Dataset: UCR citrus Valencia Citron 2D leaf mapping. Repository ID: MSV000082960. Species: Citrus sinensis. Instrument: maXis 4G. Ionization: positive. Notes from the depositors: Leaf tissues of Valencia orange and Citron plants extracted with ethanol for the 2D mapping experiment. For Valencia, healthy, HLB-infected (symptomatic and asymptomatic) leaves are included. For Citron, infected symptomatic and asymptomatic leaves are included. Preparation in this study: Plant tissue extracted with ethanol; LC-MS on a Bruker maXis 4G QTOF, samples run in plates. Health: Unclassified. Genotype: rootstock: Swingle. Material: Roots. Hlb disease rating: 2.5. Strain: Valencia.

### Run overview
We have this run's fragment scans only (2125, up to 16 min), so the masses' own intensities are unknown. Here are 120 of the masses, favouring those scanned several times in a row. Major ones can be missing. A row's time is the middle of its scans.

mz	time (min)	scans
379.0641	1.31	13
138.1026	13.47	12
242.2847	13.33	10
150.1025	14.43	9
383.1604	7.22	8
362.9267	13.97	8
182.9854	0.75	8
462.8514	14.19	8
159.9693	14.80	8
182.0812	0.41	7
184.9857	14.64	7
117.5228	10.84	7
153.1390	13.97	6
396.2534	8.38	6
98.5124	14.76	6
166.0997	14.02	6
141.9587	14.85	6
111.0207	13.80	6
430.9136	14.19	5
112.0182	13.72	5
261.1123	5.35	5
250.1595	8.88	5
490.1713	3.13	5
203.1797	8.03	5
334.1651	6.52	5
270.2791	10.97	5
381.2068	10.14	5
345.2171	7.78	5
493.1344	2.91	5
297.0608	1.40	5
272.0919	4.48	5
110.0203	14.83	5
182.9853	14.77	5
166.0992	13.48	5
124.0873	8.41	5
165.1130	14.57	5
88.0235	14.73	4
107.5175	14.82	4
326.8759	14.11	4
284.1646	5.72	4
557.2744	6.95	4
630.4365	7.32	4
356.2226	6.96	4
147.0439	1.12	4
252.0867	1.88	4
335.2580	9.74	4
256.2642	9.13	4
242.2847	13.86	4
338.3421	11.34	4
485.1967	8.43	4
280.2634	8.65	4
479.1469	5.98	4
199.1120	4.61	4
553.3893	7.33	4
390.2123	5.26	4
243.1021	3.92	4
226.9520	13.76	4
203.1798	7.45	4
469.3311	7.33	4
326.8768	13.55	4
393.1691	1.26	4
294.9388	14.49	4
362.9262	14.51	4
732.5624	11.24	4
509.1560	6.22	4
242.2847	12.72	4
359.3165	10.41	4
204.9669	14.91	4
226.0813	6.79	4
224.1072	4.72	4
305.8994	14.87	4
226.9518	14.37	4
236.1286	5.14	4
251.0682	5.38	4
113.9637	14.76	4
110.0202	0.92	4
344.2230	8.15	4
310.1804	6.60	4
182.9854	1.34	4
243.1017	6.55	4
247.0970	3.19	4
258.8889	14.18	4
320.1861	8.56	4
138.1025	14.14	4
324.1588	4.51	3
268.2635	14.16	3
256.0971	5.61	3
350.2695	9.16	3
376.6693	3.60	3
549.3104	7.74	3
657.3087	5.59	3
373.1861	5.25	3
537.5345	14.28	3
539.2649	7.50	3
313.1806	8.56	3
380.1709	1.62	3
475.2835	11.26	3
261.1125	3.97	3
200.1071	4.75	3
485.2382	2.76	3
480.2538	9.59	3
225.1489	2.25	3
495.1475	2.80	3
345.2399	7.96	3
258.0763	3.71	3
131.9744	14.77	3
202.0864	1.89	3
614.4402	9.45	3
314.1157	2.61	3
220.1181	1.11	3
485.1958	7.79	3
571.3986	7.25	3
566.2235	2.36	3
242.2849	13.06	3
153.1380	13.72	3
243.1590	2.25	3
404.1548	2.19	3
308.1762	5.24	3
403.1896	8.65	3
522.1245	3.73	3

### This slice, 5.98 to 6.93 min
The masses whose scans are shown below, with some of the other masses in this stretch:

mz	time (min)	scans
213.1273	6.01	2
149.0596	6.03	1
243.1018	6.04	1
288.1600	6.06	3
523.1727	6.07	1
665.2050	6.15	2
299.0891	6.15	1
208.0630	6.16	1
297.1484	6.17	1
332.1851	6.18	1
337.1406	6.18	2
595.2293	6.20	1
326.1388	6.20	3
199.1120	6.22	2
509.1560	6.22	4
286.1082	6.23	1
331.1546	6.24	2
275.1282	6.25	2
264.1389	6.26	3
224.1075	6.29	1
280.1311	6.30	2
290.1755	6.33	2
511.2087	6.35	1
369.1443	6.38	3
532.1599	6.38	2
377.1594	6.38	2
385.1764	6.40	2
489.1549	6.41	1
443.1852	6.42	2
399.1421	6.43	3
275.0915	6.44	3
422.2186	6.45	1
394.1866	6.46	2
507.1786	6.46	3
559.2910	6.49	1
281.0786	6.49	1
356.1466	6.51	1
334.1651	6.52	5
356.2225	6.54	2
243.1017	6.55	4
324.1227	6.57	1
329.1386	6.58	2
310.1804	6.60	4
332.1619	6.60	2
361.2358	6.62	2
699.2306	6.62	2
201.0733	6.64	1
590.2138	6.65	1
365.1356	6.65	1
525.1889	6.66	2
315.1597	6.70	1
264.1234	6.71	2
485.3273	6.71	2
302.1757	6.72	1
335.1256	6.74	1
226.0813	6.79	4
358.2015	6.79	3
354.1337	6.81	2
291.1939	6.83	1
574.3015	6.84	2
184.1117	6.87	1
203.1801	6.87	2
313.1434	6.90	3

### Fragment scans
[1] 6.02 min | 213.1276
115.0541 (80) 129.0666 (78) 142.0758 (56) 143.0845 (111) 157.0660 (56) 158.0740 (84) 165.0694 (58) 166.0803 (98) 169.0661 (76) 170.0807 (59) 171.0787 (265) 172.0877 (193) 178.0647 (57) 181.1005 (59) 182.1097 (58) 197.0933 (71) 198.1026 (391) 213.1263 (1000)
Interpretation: Ion formula C15H17O+; adduct and structure open. (p = 1.00).
Annotated peaks: 115.0541 C9H7+; 143.0845 C11H11+; 157.0660 C11H9O+; 165.0694 C13H9+; 169.0661 C12H9O+; 181.1005 C14H13+; 213.1263 C15H17O+ precursor

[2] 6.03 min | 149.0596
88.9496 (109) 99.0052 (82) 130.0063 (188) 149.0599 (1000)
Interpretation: Tentative composition C9H9O2+.

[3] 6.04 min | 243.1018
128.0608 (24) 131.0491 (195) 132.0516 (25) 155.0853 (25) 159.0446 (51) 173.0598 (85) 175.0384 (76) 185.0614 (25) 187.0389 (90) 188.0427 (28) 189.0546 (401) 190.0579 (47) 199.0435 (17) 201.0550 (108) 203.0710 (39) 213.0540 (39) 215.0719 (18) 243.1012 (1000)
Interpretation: Ion formula C15H15O3+; adduct and structure open. (p = 1.00). Likely class: Coumarins and derivatives.
Annotated peaks: 131.0491 C9H7O+; 155.0853 C12H11+; 159.0446 C10H7O2+; 173.0598 C11H9O2+; 175.0384 C10H7O3+; 185.0614 C12H9O2+; 187.0389 C11H7O3+; 189.0546 C11H9O3+; 201.0550 C12H9O3+; 203.0710 C12H11O3+; 213.0540 C13H9O3+; 215.0719 C13H11O3+; 243.1012 C15H15O3+ precursor

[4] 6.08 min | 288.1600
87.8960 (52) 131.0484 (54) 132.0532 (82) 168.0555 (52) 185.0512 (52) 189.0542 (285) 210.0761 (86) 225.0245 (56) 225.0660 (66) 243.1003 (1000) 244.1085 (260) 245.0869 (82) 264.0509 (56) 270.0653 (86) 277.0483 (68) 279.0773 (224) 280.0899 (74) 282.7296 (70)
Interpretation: Ion formula C17H22NO3+; adduct and structure open. (p = 0.93).
Annotated peaks: 131.0484 C9H7O+; 189.0542 C11H9O3+; 243.1003 C15H15O3+

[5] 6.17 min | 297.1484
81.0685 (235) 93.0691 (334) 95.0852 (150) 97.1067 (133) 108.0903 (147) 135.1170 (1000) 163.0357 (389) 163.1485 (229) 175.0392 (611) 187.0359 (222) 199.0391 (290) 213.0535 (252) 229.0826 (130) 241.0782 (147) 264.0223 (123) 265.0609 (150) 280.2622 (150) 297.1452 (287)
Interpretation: Ion formula C19H21O3+; adduct and structure open. (p = 0.95).
Candidates, with the chance of each: Anisocoumarin h, CC(C)=CC(O)CC(C)=CCOc1ccc2ccc(=O)oc2c1 as [M+H-H2O]+: 19%; C=C(C)C(O)CCC(C)=CCOc1ccc2ccc(=O)oc2c1 as [M+H-H2O]+: 5%; CC1(C)C2CC=C(COc3ccc4ccc(=O)oc4c3)C1C2 as [M+H]+: 5%; something else: 71%
Annotated peaks: 93.0691 C7H9+; 95.0852 C7H11+; 135.1170 C10H15+; 175.0392 C10H7O3+; 199.0391 C12H7O3+; 213.0535 C13H9O3+

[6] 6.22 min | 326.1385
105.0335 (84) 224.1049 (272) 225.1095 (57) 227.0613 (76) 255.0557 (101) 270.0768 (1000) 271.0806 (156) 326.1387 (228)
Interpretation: Ion formula C19H20NO4+; adduct and structure open. (p = 1.00).
Candidates for C19H19NO4 [M+H]+, with the chance of each: Junosine, CC(C)=CCc1c(O)cc2c(c1O)c(=O)c1cccc(O)c1n2C: 22%; Buxifoliadine C, COc1cc2[nH]c3c(O)cccc3c(=O)c2c(O)c1CC=C(C)C: 10%; Glycocitrine-I, CC(C)=CCc1c(O)cc(O)c2c(=O)c3cccc(O)c3n(C)c12: 6%; something else: 62%
Annotated peaks: 105.0335 C7H5O+; 270.0768 C15H12NO4+; 326.1387 C19H20NO4+ precursor

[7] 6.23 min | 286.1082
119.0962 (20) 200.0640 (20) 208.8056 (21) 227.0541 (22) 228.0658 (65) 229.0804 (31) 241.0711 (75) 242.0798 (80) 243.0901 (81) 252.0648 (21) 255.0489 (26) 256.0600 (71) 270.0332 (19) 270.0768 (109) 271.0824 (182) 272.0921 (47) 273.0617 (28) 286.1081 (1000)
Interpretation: Ion C16H16NO4+, likely [M+H]+ of C16H15NO4; structure open. (p = 0.93).
Annotated peaks: 228.0658 C13H10NO3+; 242.0798 C14H12NO3+; 252.0648 C15H10NO3+; 256.0600 C14H10NO4+; 270.0768 C15H12NO4+; 272.0921 C15H14NO4+; 286.1081 C16H16NO4+ precursor

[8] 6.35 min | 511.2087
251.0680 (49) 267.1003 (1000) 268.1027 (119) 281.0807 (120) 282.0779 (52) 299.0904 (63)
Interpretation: Ion formula C30H32NaO6+; adduct and structure open. (p = 0.94).
Annotated peaks: 251.0680 C14H12NaO3+

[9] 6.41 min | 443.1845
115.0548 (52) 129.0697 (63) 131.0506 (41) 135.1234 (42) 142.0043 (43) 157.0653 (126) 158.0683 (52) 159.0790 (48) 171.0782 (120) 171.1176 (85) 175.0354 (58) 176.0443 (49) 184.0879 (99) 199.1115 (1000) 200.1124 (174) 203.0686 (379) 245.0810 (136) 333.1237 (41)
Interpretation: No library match. Formula: undetermined. Low-mass fragments fit 171.1176 C13H15+, 115.0548 C9H7+.

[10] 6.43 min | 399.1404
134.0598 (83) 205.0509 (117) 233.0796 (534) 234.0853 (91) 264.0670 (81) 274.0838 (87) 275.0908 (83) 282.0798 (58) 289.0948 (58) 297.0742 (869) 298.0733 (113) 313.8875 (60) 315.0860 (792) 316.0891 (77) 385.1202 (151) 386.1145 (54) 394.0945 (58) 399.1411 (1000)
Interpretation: Ion C20H24NaO7+, likely [M+Na]+ of C20H24O7; structure open. (p = 0.93). Likely class: Coumarins and derivatives.
Annotated peaks: 205.0509 C11H9O4+; 399.1411 C20H24NaO7+ precursor

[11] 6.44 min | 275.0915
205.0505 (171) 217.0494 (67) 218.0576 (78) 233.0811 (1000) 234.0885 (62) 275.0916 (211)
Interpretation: Ion formula C15H15O5+; adduct and structure open. (p = 1.00).
Annotated peaks: 205.0505 C11H9O4+; 217.0494 C12H9O4+; 233.0811 C13H13O4+; 275.0916 C15H15O5+ precursor

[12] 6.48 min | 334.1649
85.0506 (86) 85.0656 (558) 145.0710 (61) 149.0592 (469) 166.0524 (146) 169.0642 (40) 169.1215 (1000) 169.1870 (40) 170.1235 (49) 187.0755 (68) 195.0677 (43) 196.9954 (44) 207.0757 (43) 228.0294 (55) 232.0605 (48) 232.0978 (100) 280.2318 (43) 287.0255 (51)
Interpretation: Ion C18H24NO5+, likely [M+H]+ of C18H23NO5; structure open. (p = 0.71).
Annotated peaks: 85.0656 C5H9O+; 149.0592 C9H9O2+; 169.0642 C12H9O+; 169.1215 C10H17O2+; 187.0755 C12H11O2+; 232.0605 C12H10NO4+; 232.0978 C13H14NO3+

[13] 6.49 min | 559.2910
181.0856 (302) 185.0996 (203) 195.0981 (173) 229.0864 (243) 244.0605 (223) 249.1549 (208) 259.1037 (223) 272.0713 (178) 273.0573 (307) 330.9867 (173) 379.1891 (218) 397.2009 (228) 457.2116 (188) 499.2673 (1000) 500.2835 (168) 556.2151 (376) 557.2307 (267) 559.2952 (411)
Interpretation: Tentative composition C31H43O9+. This scan alone may not settle the call.

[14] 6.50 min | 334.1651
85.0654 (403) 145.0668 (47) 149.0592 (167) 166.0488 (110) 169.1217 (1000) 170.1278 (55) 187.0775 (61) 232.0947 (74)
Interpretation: Ion C18H24NO5+, likely [M+H]+ of C18H23NO5; structure open. (p = 0.75). Likely class: Benzene and substituted derivatives.
Annotated peaks: 85.0654 C5H9O+; 149.0592 C9H9O2+; 166.0488 C8H8NO3+; 169.1217 C10H17O2+

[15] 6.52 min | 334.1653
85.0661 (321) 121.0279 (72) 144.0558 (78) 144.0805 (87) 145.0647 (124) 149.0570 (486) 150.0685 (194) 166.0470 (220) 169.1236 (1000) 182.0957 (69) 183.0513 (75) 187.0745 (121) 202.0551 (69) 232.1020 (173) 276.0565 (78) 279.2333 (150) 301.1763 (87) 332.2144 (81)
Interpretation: Tentative composition C18H24NO5+. This scan alone may not settle the call. (p = 0.89).
Annotated peaks: 85.0661 C5H9O+; 121.0279 C7H5O2+; 144.0805 C10H10N+; 145.0647 C10H9O+; 169.1236 C10H17O2+; 182.0957 C13H12N+; 187.0745 C12H11O2+

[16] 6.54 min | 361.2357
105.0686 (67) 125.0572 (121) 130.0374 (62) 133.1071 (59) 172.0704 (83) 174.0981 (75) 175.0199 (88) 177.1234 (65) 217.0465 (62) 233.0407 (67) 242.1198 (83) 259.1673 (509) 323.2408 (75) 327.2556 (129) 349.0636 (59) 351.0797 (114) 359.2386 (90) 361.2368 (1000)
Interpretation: Tentative composition C20H34NaO4+. This scan alone may not settle the call.

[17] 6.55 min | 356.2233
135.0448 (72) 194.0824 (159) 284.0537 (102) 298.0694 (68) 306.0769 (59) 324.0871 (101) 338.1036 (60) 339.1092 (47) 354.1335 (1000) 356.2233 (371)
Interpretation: Tentative composition C22H30NO3+. This scan alone may not settle the call. Some main peaks are unassigned, so the spectrum may be mixed.

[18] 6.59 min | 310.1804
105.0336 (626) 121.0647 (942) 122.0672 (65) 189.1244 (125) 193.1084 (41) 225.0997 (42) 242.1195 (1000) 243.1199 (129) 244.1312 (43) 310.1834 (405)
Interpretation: Ion formula C20H24NO2+; adduct and structure open. This scan alone may not settle the call. (p = 0.93).
Annotated peaks: 105.0336 C7H5O+; 121.0647 C8H9O+; 242.1195 C15H16NO2+; 310.1834 C20H24NO2+ precursor

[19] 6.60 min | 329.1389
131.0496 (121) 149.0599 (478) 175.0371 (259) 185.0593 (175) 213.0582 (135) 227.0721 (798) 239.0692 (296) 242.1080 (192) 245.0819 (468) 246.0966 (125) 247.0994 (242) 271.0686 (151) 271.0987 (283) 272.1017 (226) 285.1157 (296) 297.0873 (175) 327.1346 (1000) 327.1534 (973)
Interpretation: Tentative composition C19H21O5+. Some main peaks are unassigned, so the spectrum may be mixed.

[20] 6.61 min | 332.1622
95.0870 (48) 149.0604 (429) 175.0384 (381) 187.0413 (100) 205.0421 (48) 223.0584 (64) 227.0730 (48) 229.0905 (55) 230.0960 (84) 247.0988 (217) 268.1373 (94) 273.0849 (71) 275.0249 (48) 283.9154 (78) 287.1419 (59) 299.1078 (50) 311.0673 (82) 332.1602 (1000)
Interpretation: Ion C20H23NNaO2+, likely [M+Na]+ of C20H23NO2; structure open. Another ion of the same compound would help confirm this. (p = 0.77).
Annotated peaks: 95.0870 C7H11+; 149.0604 C9H9O2+; 287.1419 C19H20NaO+; 332.1602 C20H23NNaO2+ precursor

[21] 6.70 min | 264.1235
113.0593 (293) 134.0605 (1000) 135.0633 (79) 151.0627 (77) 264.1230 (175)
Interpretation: Ion C14H18NO4+, likely [M+H]+ of C14H17NO4; structure open. (p = 0.99). Likely class: Benzene and substituted derivatives.
Annotated peaks: 113.0593 C6H9O2+; 134.0605 C8H8NO+; 264.1230 C14H18NO4+ precursor

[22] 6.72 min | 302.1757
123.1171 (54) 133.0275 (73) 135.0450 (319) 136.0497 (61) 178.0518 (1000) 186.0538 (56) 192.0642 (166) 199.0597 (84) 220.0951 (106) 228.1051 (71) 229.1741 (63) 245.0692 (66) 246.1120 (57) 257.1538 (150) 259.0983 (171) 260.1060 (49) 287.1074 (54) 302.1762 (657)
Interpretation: Tentative composition C18H24NO3+.

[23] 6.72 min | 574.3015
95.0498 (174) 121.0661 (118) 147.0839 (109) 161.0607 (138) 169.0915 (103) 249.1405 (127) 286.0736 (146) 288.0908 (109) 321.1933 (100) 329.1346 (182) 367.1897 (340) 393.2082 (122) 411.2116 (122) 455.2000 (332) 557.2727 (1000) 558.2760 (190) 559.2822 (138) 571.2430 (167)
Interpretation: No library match. Formula: undetermined. Neutral losses: NH3 to 557.2727. Low-mass fragments fit 121.0661 C8H9O+.

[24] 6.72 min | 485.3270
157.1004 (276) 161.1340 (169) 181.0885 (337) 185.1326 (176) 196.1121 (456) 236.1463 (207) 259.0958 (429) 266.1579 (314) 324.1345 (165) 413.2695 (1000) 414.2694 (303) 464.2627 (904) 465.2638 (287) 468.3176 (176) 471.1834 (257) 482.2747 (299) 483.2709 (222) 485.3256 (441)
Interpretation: Tentative composition C30H45O5+. Some main peaks are unassigned, so the spectrum may be mixed.

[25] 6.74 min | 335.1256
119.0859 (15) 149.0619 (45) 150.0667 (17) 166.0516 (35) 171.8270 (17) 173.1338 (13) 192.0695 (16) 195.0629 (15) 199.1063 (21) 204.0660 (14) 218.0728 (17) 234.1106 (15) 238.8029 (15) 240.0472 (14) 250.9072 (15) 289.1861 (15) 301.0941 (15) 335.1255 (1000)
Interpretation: Ion formula C19H20NaO4+; adduct and structure open. Another ion of the same compound would help confirm this.

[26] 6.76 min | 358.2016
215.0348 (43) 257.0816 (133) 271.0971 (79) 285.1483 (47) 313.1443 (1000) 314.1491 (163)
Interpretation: Ion formula C21H28NO4+; adduct and structure open. (p = 0.96).
Annotated peaks: 215.0348 C12H7O4+; 257.0816 C15H13O4+; 271.0971 C16H15O4+; 285.1483 C18H21O3+; 313.1443 C19H21O4+

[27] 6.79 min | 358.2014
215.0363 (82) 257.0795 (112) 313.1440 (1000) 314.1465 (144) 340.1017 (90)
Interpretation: Tentative composition C21H28NO4+. This scan alone may not settle the call. (p = 0.87).
Annotated peaks: 257.0795 C15H13O4+; 313.1440 C19H21O4+

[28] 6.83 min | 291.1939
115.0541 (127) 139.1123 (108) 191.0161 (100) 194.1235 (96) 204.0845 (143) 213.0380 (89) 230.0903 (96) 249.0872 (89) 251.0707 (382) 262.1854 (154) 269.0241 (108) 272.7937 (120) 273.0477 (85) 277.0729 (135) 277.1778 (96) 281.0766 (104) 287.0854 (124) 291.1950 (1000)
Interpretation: Ion formula C16H28NaO3+; adduct and structure open. Another ion of the same compound would help confirm this. Some main peaks are unassigned, so the spectrum may be mixed.

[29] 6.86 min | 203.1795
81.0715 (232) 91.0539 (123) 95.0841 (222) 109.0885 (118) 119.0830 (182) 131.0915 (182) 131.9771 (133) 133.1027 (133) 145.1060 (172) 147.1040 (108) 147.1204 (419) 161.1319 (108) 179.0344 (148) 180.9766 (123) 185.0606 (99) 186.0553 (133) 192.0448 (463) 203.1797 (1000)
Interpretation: Tentative composition C15H23+. Some main peaks are unassigned, so the spectrum may be mixed.

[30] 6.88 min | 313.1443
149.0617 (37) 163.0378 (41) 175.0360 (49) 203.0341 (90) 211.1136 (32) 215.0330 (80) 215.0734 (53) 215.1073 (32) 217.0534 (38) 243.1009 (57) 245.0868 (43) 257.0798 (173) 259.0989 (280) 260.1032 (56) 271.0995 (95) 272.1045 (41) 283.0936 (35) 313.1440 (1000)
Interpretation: Ion C19H21O4+, likely [M+H]+ of C19H20O4; structure open. (p = 0.98).
Annotated peaks: 163.0378 C9H7O3+; 203.0341 C11H7O4+; 211.1136 C15H15O+; 215.0330 C12H7O4+; 215.1073 C14H15O2+; 243.1009 C15H15O3+; 257.0798 C15H13O4+; 259.0989 C15H15O4+; 313.1440 C19H21O4+ precursor

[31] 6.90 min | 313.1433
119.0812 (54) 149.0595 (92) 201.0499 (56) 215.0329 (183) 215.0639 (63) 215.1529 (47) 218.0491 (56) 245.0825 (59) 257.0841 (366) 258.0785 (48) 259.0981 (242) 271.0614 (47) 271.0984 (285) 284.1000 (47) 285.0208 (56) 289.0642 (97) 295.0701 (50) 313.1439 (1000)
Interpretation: Ion C19H21O4+, likely [M+H]+ of C19H20O4; structure open.

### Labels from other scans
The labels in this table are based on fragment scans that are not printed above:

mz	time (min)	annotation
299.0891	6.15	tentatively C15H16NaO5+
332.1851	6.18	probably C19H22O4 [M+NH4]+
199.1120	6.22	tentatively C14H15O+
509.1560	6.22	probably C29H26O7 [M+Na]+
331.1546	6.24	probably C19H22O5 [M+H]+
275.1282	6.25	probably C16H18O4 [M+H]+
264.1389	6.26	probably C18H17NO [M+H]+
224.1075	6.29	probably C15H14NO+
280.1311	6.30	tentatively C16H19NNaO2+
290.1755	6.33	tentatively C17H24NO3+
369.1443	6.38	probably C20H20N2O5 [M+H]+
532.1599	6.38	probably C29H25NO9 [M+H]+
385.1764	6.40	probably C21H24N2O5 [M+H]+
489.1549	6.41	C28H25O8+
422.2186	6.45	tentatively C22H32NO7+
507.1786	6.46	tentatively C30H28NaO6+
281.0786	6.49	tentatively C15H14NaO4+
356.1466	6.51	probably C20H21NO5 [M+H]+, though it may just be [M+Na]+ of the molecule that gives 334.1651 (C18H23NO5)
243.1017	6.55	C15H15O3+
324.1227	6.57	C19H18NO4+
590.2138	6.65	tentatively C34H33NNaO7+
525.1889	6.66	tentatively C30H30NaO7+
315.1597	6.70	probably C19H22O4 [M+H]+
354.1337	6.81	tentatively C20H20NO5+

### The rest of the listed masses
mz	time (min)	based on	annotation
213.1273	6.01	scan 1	C15H17O+
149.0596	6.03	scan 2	tentatively C9H9O2+
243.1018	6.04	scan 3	C15H15O3+
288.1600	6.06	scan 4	C17H22NO3+
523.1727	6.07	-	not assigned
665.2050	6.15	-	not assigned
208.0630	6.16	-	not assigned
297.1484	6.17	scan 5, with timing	probably [M+H-H2O]+ of the molecule that gives 332.1851 (C19H22O4)
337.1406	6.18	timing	probably [M+Na]+ of the molecule that gives 332.1851 (C19H22O4)
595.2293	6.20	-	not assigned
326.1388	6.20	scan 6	C19H20NO4+
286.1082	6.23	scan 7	probably C16H15NO4 [M+H]+
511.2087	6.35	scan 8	C30H32NaO6+
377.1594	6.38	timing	probably [M+H]+ of the molecule that gives 399.1421 (C20H24O7)
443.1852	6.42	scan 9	not assigned
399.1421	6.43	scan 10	probably C20H24O7 [M+Na]+
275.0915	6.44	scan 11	C15H15O5+
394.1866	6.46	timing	probably [M+NH4]+ of the molecule that gives 399.1421 (C20H24O7)
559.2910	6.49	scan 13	tentatively C31H43O9+
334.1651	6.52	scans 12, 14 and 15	probably C18H23NO5 [M+H]+
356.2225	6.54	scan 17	tentatively C22H30NO3+ (the spectrum may be mixed)
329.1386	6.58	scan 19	tentatively C19H21O5+ (the spectrum may be mixed)
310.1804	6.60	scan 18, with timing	probably [M+H]+ of the molecule that gives 332.1619 (C20H23NO2)
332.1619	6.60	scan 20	probably C20H23NO2 [M+Na]+
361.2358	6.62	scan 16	tentatively C20H34NaO4+
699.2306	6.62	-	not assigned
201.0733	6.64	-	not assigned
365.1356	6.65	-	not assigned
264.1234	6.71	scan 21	probably C14H17NO4 [M+H]+
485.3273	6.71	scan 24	tentatively C30H45O5+ (the spectrum may be mixed)
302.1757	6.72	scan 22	tentatively C18H24NO3+
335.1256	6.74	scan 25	probably C19H20NaO4+
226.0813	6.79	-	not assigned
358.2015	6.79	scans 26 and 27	C21H28NO4+
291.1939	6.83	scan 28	probably C16H28NaO3+ (the spectrum may be mixed)
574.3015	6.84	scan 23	not assigned
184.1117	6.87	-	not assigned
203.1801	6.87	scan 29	tentatively C15H23+ (the spectrum may be mixed)
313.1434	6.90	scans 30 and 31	probably C19H20O4 [M+H]+

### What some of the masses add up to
- At 6.18 min, 3 masses probably come from one molecule, C19H22O4: 332.1851 [M+NH4]+, 337.1406 [M+Na]+ and 297.1484 [M+H-H2O]+.
- At 6.43 min, 3 masses probably come from one molecule, C20H24O7: 399.1421 [M+Na]+, 377.1594 [M+H]+ and 394.1866 [M+NH4]+.
- At 6.60 min, 2 masses probably come from one molecule, C20H23NO2: 332.1619 [M+Na]+ and 310.1804 [M+H]+.